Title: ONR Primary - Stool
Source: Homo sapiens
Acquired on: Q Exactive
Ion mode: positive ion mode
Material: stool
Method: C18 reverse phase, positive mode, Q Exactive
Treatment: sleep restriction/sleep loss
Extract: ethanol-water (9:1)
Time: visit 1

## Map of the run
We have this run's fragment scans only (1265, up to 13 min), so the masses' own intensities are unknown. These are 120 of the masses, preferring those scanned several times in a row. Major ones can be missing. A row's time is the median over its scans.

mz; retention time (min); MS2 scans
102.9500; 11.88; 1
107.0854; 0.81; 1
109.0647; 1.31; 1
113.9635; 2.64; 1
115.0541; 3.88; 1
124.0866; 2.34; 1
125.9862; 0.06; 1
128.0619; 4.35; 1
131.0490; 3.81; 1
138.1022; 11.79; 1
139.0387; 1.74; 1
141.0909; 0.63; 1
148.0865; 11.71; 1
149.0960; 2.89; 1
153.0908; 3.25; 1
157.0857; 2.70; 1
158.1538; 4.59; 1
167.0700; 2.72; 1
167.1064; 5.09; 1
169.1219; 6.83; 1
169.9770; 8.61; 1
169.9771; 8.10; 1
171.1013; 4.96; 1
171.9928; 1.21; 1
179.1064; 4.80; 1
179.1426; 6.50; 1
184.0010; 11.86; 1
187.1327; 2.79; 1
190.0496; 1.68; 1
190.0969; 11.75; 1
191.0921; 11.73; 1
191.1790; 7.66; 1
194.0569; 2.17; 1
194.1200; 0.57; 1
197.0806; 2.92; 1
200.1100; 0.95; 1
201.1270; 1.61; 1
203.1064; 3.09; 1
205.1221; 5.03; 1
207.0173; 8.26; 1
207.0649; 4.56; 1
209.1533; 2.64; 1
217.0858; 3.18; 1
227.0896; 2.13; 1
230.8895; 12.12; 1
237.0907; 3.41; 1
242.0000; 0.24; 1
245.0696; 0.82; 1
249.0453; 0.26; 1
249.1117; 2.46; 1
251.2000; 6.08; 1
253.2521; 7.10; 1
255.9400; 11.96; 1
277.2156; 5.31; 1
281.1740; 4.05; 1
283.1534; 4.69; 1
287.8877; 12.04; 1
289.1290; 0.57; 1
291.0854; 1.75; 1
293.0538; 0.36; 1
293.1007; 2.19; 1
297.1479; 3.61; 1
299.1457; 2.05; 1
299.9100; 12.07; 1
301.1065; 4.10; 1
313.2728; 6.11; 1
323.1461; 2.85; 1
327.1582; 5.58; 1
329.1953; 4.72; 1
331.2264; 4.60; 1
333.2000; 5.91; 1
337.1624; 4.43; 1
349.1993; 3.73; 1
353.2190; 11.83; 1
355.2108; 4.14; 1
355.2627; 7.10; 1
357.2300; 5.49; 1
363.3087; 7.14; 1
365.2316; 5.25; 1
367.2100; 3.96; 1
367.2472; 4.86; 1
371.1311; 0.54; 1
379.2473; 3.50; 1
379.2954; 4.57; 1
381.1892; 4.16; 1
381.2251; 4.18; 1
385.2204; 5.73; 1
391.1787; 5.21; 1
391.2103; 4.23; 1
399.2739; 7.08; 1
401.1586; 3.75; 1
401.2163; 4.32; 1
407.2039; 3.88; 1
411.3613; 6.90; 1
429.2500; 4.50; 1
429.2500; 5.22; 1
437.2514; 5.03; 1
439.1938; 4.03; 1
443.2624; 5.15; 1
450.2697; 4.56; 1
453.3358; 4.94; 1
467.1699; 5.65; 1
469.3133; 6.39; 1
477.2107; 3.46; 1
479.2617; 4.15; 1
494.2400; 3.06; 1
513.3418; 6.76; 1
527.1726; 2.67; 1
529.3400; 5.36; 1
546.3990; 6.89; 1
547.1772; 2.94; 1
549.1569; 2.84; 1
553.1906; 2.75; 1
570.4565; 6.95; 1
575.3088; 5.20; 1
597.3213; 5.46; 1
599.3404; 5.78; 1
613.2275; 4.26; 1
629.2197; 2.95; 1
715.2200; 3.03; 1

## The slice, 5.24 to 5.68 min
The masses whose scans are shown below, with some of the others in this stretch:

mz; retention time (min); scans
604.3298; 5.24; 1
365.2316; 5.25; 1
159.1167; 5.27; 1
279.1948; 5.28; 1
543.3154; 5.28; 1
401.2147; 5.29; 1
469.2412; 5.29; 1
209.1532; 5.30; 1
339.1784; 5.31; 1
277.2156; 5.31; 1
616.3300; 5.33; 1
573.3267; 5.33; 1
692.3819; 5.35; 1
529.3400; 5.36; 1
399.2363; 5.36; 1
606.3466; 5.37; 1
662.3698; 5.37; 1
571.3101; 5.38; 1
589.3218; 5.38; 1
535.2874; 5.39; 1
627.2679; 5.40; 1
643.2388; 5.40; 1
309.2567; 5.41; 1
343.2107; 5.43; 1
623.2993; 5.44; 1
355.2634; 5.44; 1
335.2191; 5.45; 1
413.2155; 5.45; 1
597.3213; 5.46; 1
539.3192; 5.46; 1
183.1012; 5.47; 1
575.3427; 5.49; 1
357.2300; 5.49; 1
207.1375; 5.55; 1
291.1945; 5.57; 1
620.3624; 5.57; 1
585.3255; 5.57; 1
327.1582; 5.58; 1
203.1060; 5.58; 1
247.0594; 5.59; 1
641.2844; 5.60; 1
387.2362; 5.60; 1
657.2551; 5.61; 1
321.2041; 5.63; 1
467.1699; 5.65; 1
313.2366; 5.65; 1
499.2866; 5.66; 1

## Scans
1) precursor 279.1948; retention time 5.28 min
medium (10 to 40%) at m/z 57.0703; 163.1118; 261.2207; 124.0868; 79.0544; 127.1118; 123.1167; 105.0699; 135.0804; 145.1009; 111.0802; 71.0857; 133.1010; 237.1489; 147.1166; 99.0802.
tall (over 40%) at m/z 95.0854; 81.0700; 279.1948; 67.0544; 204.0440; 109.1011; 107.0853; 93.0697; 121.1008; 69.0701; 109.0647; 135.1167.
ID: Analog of FA 18:3;O; mass difference -16.0313, -CH4. So [M+H]+ of C17H26O3. The formula is firmer than the structure.
Annotated peaks: 57.0703 = C4H9+ | 67.0544 = C5H7+ | 69.0701 = C5H9+ | 71.0857 = C5H11+ | 79.0544 = C6H7+ | 81.0700 = C6H9+ loss of C11H18O3 | 93.0697 = C7H9+ loss of C10H18O3 | 95.0854 = C7H11+ loss of C10H16O3 | 99.0802 = C6H11O+ loss of C11H16O2 | 105.0699 = C8H9+ loss of C9H18O3 | 107.0853 = C8H11+ loss of C9H16O3 | 109.0647 = C7H9O+ loss of C10H18O2 | 109.1011 = C8H13+ loss of C9H14O3 | 121.1008 = C9H13+ loss of C8H14O3 | 123.1167 = C9H15+ loss of C8H12O3 | 133.1010 = C10H13+ loss of C7H14O3 | 135.0804 = C9H11O+ loss of C8H16O2 | 135.1167 = C10H15+ loss of C7H12O3 | 145.1009 = C11H13+ loss of C6H14O3 | 147.1166 = C11H15+ loss of C6H12O3 | 163.1118 = C11H15O+ loss of C6H12O2 | 279.1948 = precursor

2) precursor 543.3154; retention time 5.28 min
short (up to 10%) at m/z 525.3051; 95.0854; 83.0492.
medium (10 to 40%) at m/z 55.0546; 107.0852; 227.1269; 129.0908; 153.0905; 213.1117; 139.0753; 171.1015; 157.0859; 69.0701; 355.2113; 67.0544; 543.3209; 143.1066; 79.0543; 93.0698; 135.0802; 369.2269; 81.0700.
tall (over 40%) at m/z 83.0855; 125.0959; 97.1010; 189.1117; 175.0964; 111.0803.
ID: Best ion formula, uncertain: C28H47O10+.
Annotated peaks: 55.0546 = C4H7+ | 67.0544 = C5H7+ | 69.0701 = C5H9+ | 79.0543 = C6H7+ | 81.0700 = C6H9+ | 83.0492 = C5H7O+ | 83.0855 = C6H11+ | 93.0698 = C7H9+ | 95.0854 = C7H11+ | 97.1010 = C7H13+ | 107.0852 = C8H11+ | 111.0803 = C7H11O+ | 125.0959 = C8H13O+ | 129.0908 = C7H13O2+ | 135.0802 = C9H11O+ | 139.0753 = C8H11O2+ | 143.1066 = C8H15O2+ | 153.0905 = C9H13O2+ | 157.0859 = C8H13O3+ | 171.1015 = C9H15O3+ | 175.0964 = C8H15O4+ | 189.1117 = C9H17O4+ | 213.1117 = C11H17O4+ | 227.1269 = C12H19O4+ | 355.2113 = C19H31O6+ loss of C9H16O4 | 369.2269 = C20H33O6+ loss of C8H14O4 | 525.3051 = C28H45O9+ loss of H2O | 543.3209 = precursor

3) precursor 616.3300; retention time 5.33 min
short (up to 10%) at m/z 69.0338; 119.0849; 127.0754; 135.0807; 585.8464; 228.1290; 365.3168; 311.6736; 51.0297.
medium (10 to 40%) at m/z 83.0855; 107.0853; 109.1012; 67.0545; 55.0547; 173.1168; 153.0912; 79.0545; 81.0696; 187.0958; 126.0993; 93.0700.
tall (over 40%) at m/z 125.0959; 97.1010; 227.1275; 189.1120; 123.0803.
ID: By mass alone: 153.0912 C9H13O2+, 135.0807 C9H11O+, 127.0754 C7H11O2+, 125.0959 C8H13O+, 123.0803 C8H11O+, 119.0849 C9H11+, 109.1012 C8H13+, 107.0853 C8H11+, 97.1010 C7H13+, 93.0700 C7H9+, 83.0855 C6H11+, 81.0696 C6H9+, 79.0545 C6H7+, 69.0338 C4H5O+, 67.0545 C5H7+, 55.0547 C4H7+. Formula candidates: C30H50NO12+ 0.19.

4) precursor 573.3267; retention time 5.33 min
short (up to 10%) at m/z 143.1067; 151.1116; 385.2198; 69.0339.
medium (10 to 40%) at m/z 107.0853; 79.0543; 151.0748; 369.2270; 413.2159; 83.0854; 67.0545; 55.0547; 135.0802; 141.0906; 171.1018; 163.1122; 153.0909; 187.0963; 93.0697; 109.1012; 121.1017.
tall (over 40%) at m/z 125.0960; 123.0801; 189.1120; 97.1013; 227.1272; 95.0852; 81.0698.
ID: Formula candidates: C29H49O11+ 0.74. Assuming C29H49O11+: fragments: 413.2159 C21H33O8+, 369.2270 C20H33O6+, 227.1272 C12H19O4+, 189.1120 C9H17O4+, 187.0963 C9H15O4+, 171.1018 C9H15O3+, 163.1122 C11H15O+, 153.0909 C9H13O2+, 151.1116 C10H15O+, 151.0748 C9H11O2+, 143.1067 C8H15O2+, 141.0906 C8H13O2+, 135.0802 C9H11O+, 125.0960 C8H13O+, 123.0801 C8H11O+, 121.1017 C9H13+, 109.1012 C8H13+, 107.0853 C8H11+, 97.1013 C7H13+, 95.0852 C7H11+, 93.0697 C7H9+, 83.0854 C6H11+, 81.0698 C6H9+, 79.0543 C6H7+, 69.0339 C4H5O+, 67.0545 C5H7+, 55.0547 C4H7+.

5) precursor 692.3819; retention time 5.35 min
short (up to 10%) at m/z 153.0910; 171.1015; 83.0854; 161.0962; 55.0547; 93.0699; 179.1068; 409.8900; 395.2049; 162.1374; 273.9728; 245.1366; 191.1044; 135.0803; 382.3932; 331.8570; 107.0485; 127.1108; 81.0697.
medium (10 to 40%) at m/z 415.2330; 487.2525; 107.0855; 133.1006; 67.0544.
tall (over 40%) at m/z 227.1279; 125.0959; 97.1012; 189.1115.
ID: Best ion formula, uncertain: C33H58NO14+.
Annotated peaks: 55.0547 = C4H7+ | 67.0544 = C5H7+ | 81.0697 = C6H9+ | 83.0854 = C6H11+ | 93.0699 = C7H9+ | 97.1012 = C7H13+ | 107.0485 = C7H7O+ | 107.0855 = C8H11+ | 125.0959 = C8H13O+ | 127.1108 = C8H15O+ | 133.1006 = C10H13+ | 135.0803 = C9H11O+ | 153.0910 = C9H13O2+ | 161.0962 = C11H13O+ | 171.1015 = C9H15O3+ | 179.1068 = C11H15O2+ | 189.1115 = C9H17O4+ | 227.1279 = C12H19O4+ | 395.2049 = C21H31O7+ | 415.2330 = C21H35O8+ | 487.2525 = C24H39O10+

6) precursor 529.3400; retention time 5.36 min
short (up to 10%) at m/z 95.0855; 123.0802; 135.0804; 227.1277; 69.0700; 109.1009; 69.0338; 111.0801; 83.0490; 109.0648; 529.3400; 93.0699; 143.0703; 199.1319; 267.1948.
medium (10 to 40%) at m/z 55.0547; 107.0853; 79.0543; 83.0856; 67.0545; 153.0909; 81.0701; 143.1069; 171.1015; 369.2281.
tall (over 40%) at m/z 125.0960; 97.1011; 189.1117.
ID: By mass alone: 171.1015 C9H15O3+, 143.1069 C8H15O2+, 135.0804 C9H11O+, 125.0960 C8H13O+, 123.0802 C8H11O+, 111.0801 C7H11O+, 109.1009 C8H13+, 107.0853 C8H11+, 97.1011 C7H13+, 95.0855 C7H11+, 83.0856 C6H11+, 83.0490 C5H7O+, 81.0701 C6H9+, 79.0543 C6H7+, 69.0700 C5H9+, 69.0338 C4H5O+, 67.0545 C5H7+, 55.0547 C4H7+.

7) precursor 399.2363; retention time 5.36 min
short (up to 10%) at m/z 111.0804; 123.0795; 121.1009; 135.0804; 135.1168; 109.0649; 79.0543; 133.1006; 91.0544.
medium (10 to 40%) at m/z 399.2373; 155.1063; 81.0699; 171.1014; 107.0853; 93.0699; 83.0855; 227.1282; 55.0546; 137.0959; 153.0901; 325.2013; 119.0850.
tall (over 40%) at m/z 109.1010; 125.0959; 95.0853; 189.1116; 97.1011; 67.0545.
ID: Best ion formula, uncertain: C21H35O7+. A better scan would help confirm this.
Annotated peaks: 55.0546 = C4H7+ | 67.0545 = C5H7+ | 79.0543 = C6H7+ | 81.0699 = C6H9+ | 83.0855 = C6H11+ | 91.0544 = C7H7+ | 93.0699 = C7H9+ | 95.0853 = C7H11+ | 97.1011 = C7H13+ | 107.0853 = C8H11+ | 109.0649 = C7H9O+ | 109.1010 = C8H13+ | 111.0804 = C7H11O+ | 119.0850 = C9H11+ | 121.1009 = C9H13+ | 123.0795 = C8H11O+ | 125.0959 = C8H13O+ | 133.1006 = C10H13+ | 135.0804 = C9H11O+ | 135.1168 = C10H15+ | 137.0959 = C9H13O+ | 153.0901 = C9H13O2+ | 155.1063 = C9H15O2+ | 171.1014 = C9H15O3+ | 189.1116 = C9H17O4+ | 227.1282 = C12H19O4+ loss of C9H16O3 | 325.2013 = C18H29O5+ loss of C3H6O2 | 399.2373 = precursor

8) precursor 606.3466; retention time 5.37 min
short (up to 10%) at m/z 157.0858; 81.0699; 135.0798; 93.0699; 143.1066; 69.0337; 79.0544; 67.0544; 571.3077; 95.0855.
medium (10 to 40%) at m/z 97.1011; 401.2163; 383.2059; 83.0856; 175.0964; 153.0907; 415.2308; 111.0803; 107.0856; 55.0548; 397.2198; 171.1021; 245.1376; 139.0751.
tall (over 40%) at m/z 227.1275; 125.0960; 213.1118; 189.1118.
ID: Best ion formula, uncertain: C29H52NO12+.
Annotated peaks: 55.0548 = C4H7+ | 69.0337 = C4H5O+ | 79.0544 = C6H7+ | 81.0699 = C6H9+ | 83.0856 = C6H11+ | 93.0699 = C7H9+ | 97.1011 = C7H13+ | 107.0856 = C8H11+ | 111.0803 = C7H11O+ | 125.0960 = C8H13O+ | 135.0798 = C9H11O+ | 139.0751 = C8H11O2+ | 143.1066 = C8H15O2+ | 153.0907 = C9H13O2+ | 157.0858 = C8H13O3+ | 171.1021 = C9H15O3+ | 175.0964 = C8H15O4+ | 189.1118 = C9H17O4+ | 213.1118 = C11H17O4+ | 227.1275 = C12H19O4+ | 245.1376 = C12H21O5+ | 383.2059 = C20H31O7+ | 401.2163 = C20H33O8+ | 415.2308 = C21H35O8+ loss of C8H17NO4

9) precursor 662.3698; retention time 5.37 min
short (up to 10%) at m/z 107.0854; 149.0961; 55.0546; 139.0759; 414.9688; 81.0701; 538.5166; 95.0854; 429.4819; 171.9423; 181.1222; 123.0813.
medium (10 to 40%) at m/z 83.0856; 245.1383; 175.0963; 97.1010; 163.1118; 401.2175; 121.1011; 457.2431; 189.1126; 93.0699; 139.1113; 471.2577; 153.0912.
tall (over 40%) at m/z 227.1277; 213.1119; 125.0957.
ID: Best ion formula, uncertain: C32H56NO13+.
Annotated peaks: 55.0546 = C4H7+ | 81.0701 = C6H9+ | 83.0856 = C6H11+ | 93.0699 = C7H9+ | 95.0854 = C7H11+ | 97.1010 = C7H13+ | 107.0854 = C8H11+ | 121.1011 = C9H13+ | 123.0813 = C8H11O+ | 125.0957 = C8H13O+ | 139.0759 = C8H11O2+ | 139.1113 = C9H15O+ | 149.0961 = C10H13O+ | 153.0912 = C9H13O2+ | 163.1118 = C11H15O+ | 175.0963 = C8H15O4+ | 181.1222 = C11H17O2+ | 189.1126 = C9H17O4+ | 213.1119 = C11H17O4+ | 227.1277 = C12H19O4+ | 245.1383 = C12H21O5+ | 401.2175 = C20H33O8+ | 457.2431 = C23H37O9+ | 471.2577 = C24H39O9+ loss of C8H17NO4

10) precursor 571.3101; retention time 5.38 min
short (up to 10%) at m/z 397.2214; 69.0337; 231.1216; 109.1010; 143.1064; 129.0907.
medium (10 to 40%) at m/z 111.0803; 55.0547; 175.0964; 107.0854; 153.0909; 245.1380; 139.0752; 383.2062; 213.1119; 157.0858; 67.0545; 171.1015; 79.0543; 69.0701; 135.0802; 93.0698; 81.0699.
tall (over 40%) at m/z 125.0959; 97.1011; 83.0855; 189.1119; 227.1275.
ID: C29H47O11+; most likely C29H46O11 as [M+H]+. No structure assigned.
Annotated peaks: 55.0547 = C4H7+ | 67.0545 = C5H7+ | 69.0337 = C4H5O+ | 69.0701 = C5H9+ | 79.0543 = C6H7+ | 81.0699 = C6H9+ | 83.0855 = C6H11+ | 93.0698 = C7H9+ | 97.1011 = C7H13+ | 107.0854 = C8H11+ | 109.1010 = C8H13+ | 111.0803 = C7H11O+ | 125.0959 = C8H13O+ | 129.0907 = C7H13O2+ | 135.0802 = C9H11O+ | 139.0752 = C8H11O2+ | 143.1064 = C8H15O2+ | 153.0909 = C9H13O2+ | 157.0858 = C8H13O3+ | 171.1015 = C9H15O3+ | 175.0964 = C8H15O4+ | 189.1119 = C9H17O4+ | 213.1119 = C11H17O4+ | 227.1275 = C12H19O4+ | 231.1216 = C11H19O5+ | 245.1380 = C12H21O5+ | 383.2062 = C20H31O7+ loss of C9H16O4 | 397.2214 = C21H33O7+ loss of C8H14O4

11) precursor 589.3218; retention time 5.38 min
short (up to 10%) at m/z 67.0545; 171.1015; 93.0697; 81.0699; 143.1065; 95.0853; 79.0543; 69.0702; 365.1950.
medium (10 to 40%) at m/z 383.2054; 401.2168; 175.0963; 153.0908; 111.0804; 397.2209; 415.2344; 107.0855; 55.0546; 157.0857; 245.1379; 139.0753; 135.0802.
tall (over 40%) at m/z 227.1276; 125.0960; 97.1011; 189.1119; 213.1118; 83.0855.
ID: Best ion formula, uncertain: C29H49O12+.
Annotated peaks: 55.0546 = C4H7+ | 67.0545 = C5H7+ | 69.0702 = C5H9+ | 79.0543 = C6H7+ | 81.0699 = C6H9+ | 83.0855 = C6H11+ | 93.0697 = C7H9+ | 95.0853 = C7H11+ | 97.1011 = C7H13+ | 107.0855 = C8H11+ | 111.0804 = C7H11O+ | 125.0960 = C8H13O+ | 135.0802 = C9H11O+ | 139.0753 = C8H11O2+ | 143.1065 = C8H15O2+ | 153.0908 = C9H13O2+ | 157.0857 = C8H13O3+ | 171.1015 = C9H15O3+ | 175.0963 = C8H15O4+ | 189.1119 = C9H17O4+ | 213.1118 = C11H17O4+ | 227.1276 = C12H19O4+ | 245.1379 = C12H21O5+ | 365.1950 = C20H29O6+ | 383.2054 = C20H31O7+ | 397.2209 = C21H33O7+ loss of C8H16O5 | 401.2168 = C20H33O8+ loss of C9H16O4

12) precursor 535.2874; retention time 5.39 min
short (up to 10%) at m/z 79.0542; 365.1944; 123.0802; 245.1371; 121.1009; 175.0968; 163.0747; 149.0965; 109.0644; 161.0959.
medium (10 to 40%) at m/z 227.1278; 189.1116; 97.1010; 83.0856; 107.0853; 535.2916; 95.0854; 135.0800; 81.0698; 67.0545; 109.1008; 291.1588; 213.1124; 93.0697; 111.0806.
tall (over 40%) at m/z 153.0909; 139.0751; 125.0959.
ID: Appears at about the same time as scan 10, and together they fit one molecule, C29H46O11, as [M+H]+ there and [M+H-2H2O]+ here. Going by this scan only: By mass alone: 149.0965 C10H13O+, 125.0959 C8H13O+, 123.0802 C8H11O+, 121.1009 C9H13+, 111.0806 C7H11O+, 109.1008 C8H13+, 107.0853 C8H11+, 97.1010 C7H13+, 95.0854 C7H11+, 93.0697 C7H9+, 83.0856 C6H11+, 81.0698 C6H9+, 79.0542 C6H7+, 67.0545 C5H7+. Formula candidates: C29H43O9+ 0.26.

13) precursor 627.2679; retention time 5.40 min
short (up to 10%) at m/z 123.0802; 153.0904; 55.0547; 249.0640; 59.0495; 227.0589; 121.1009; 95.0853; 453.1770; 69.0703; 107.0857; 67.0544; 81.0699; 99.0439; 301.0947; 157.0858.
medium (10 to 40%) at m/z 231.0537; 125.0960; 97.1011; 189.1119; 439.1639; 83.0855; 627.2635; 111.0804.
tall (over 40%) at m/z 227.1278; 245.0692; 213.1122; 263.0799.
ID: By mass alone: 157.0858 C8H13O3+, 125.0960 C8H13O+, 123.0802 C8H11O+, 121.1009 C9H13+, 111.0804 C7H11O+, 107.0857 C8H11+, 99.0439 C5H7O2+, 97.1011 C7H13+, 95.0853 C7H11+, 83.0855 C6H11+, 81.0699 C6H9+, 69.0703 C5H9+, 67.0544 C5H7+, 59.0495 C3H7O+, 55.0547 C4H7+.

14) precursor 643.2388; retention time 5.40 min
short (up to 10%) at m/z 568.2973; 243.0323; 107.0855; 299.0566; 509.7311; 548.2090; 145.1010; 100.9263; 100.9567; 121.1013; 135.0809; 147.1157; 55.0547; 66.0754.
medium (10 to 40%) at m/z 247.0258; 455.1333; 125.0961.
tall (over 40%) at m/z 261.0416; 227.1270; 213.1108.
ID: By mass alone: 145.1010 C11H13+, 135.0809 C9H11O+, 125.0961 C8H13O+, 121.1013 C9H13+, 107.0855 C8H11+, 55.0547 C4H7+.

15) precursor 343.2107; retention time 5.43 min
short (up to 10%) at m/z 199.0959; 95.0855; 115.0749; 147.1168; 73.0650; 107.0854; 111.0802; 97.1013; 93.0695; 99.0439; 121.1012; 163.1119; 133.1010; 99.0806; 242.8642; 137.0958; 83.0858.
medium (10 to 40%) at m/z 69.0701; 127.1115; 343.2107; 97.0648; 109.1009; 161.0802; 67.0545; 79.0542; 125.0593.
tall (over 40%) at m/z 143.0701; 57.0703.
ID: Ion formula C18H31O6+; adduct and structure open.
Annotated peaks: 57.0703 = C4H9+ | 67.0545 = C5H7+ | 69.0701 = C5H9+ | 73.0650 = C4H9O+ | 79.0542 = C6H7+ | 95.0855 = C7H11+ | 97.0648 = C6H9O+ | 109.1009 = C8H13+ | 115.0749 = C6H11O2+ | 125.0593 = C7H9O2+ | 127.1115 = C8H15O+ | 143.0701 = C7H11O3+ | 147.1168 = C11H15+ loss of C7H16O6 | 161.0802 = C7H13O4+ loss of C11H18O2 | 199.0959 = C10H15O4+ loss of C8H16O2 | 343.2107 = precursor

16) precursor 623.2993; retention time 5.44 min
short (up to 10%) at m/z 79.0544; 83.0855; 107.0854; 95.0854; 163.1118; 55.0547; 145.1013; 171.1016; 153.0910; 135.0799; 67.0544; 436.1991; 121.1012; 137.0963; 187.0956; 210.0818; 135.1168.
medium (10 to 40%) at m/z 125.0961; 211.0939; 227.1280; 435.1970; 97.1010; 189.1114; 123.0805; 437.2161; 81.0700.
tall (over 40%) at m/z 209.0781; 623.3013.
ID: Best ion formula, uncertain: C30H48NaO12+.
Annotated peaks: 55.0547 = C4H7+ | 79.0544 = C6H7+ | 81.0700 = C6H9+ | 83.0855 = C6H11+ | 95.0854 = C7H11+ | 97.1010 = C7H13+ | 107.0854 = C8H11+ | 123.0805 = C8H11O+ | 125.0961 = C8H13O+ | 163.1118 = C11H15O+ | 189.1114 = C9H17O4+ | 209.0781 = C9H14NaO4+ | 211.0939 = C9H16NaO4+ | 227.1280 = C12H19O4+ | 435.1970 = C21H32NaO8+ loss of C9H16O4 | 623.3013 = precursor

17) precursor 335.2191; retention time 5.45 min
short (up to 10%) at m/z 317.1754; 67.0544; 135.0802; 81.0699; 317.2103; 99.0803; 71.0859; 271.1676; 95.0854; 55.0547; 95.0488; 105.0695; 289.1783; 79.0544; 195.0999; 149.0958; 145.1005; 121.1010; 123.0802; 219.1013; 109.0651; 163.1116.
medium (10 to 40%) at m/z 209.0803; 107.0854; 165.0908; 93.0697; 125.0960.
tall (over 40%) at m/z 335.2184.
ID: Best ion formula, uncertain: C18H32NaO4+. This ion alone may not settle the call.
Annotated peaks: 55.0547 = C4H7+ | 67.0544 = C5H7+ | 71.0859 = C5H11+ | 79.0544 = C6H7+ | 81.0699 = C6H9+ | 93.0697 = C7H9+ | 95.0488 = C6H7O+ | 95.0854 = C7H11+ | 99.0803 = C6H11O+ | 105.0695 = C8H9+ | 107.0854 = C8H11+ | 109.0651 = C7H9O+ | 121.1010 = C9H13+ | 123.0802 = C8H11O+ | 125.0960 = C8H13O+ | 135.0802 = C9H11O+ | 145.1005 = C11H13+ | 149.0958 = C10H13O+ | 163.1116 = C11H15O+ | 165.0908 = C10H13O2+ | 195.0999 = C9H16NaO3+ loss of C9H16O | 289.1783 = C16H26NaO3+ loss of C2H6O | 335.2184 = precursor

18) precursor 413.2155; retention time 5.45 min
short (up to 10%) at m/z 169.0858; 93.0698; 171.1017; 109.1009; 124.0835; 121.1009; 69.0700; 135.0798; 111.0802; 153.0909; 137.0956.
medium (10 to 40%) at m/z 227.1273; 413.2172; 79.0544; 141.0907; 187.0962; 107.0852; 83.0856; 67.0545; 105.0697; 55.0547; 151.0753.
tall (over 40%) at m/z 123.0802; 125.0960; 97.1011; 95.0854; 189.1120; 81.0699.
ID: C21H33O8+; most likely C21H32O8 as [M+H]+. No structure assigned. A better scan would help confirm this.
Annotated peaks: 55.0547 = C4H7+ | 67.0545 = C5H7+ | 69.0700 = C5H9+ | 79.0544 = C6H7+ | 81.0699 = C6H9+ | 83.0856 = C6H11+ | 93.0698 = C7H9+ | 95.0854 = C7H11+ | 97.1011 = C7H13+ | 105.0697 = C8H9+ | 107.0852 = C8H11+ | 109.1009 = C8H13+ | 121.1009 = C9H13+ | 123.0802 = C8H11O+ | 125.0960 = C8H13O+ | 135.0798 = C9H11O+ | 141.0907 = C8H13O2+ | 151.0753 = C9H11O2+ | 169.0858 = C9H13O3+ | 171.1017 = C9H15O3+ | 187.0962 = C9H15O4+ | 189.1120 = C9H17O4+ | 227.1273 = C12H19O4+ loss of C9H14O4 | 413.2172 = precursor

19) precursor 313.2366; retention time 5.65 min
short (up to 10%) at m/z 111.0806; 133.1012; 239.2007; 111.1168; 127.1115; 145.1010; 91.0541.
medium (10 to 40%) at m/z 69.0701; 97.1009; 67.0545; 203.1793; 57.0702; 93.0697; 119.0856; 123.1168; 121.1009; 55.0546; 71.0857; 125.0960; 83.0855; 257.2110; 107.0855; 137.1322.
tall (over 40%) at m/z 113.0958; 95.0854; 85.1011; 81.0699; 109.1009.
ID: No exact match. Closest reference: FA 18:2;O ([M+H]+ 297.2424), shifted by +15.9949 (+O). Ion C18H33O4+, neutral C18H32O4. The formula is firmer than the structure.
Annotated peaks: 55.0546 = C4H7+ | 57.0702 = C4H9+ | 67.0545 = C5H7+ | 69.0701 = C5H9+ | 71.0857 = C5H11+ | 81.0699 = C6H9+ | 83.0855 = C6H11+ | 85.1011 = C6H13+ | 91.0541 = C7H7+ | 93.0697 = C7H9+ | 95.0854 = C7H11+ | 97.1009 = C7H13+ | 107.0855 = C8H11+ | 109.1009 = C8H13+ | 111.0806 = C7H11O+ | 111.1168 = C8H15+ | 113.0958 = C7H13O+ | 119.0856 = C9H11+ | 121.1009 = C9H13+ loss of C9H20O4 | 123.1168 = C9H15+ loss of C9H18O4 | 125.0960 = C8H13O+ loss of C10H20O3 | 127.1115 = C8H15O+ loss of C10H18O3 | 133.1012 = C10H13+ | 137.1322 = C10H17+ loss of C8H16O4 | 145.1010 = C11H13+

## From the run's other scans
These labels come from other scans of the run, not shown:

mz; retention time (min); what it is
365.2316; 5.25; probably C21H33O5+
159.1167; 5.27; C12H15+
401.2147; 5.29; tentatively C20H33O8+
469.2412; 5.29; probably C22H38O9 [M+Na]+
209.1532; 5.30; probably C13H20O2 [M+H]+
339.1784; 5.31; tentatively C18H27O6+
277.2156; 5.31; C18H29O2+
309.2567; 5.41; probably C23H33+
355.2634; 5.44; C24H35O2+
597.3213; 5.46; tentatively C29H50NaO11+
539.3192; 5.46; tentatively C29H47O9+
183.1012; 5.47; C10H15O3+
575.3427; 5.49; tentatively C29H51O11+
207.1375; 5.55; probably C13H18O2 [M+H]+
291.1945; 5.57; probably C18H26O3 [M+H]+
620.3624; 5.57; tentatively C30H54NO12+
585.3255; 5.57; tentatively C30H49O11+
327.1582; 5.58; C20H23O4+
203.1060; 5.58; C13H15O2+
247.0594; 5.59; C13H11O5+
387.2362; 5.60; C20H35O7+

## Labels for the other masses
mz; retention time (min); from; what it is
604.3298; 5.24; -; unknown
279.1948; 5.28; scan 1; probably C17H26O3 [M+H]+
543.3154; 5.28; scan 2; tentatively C28H47O10+
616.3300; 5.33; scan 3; unknown
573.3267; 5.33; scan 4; unknown
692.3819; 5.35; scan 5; tentatively C33H58NO14+
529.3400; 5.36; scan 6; unknown
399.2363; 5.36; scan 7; tentatively C21H35O7+
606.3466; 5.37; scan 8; tentatively C29H52NO12+
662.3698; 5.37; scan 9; tentatively C32H56NO13+
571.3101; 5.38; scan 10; probably C29H46O11 [M+H]+
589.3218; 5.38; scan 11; tentatively C29H49O12+
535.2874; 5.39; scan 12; unknown
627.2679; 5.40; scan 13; unknown
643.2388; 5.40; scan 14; unknown
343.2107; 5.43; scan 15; C18H31O6+
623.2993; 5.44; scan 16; tentatively C30H48NaO12+
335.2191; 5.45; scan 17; tentatively C18H32NaO4+
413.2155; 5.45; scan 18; probably C21H32O8 [M+H]+
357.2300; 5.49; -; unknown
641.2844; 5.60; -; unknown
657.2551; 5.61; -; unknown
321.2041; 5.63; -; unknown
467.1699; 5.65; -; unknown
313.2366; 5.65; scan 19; probably C18H32O4 [M+H]+
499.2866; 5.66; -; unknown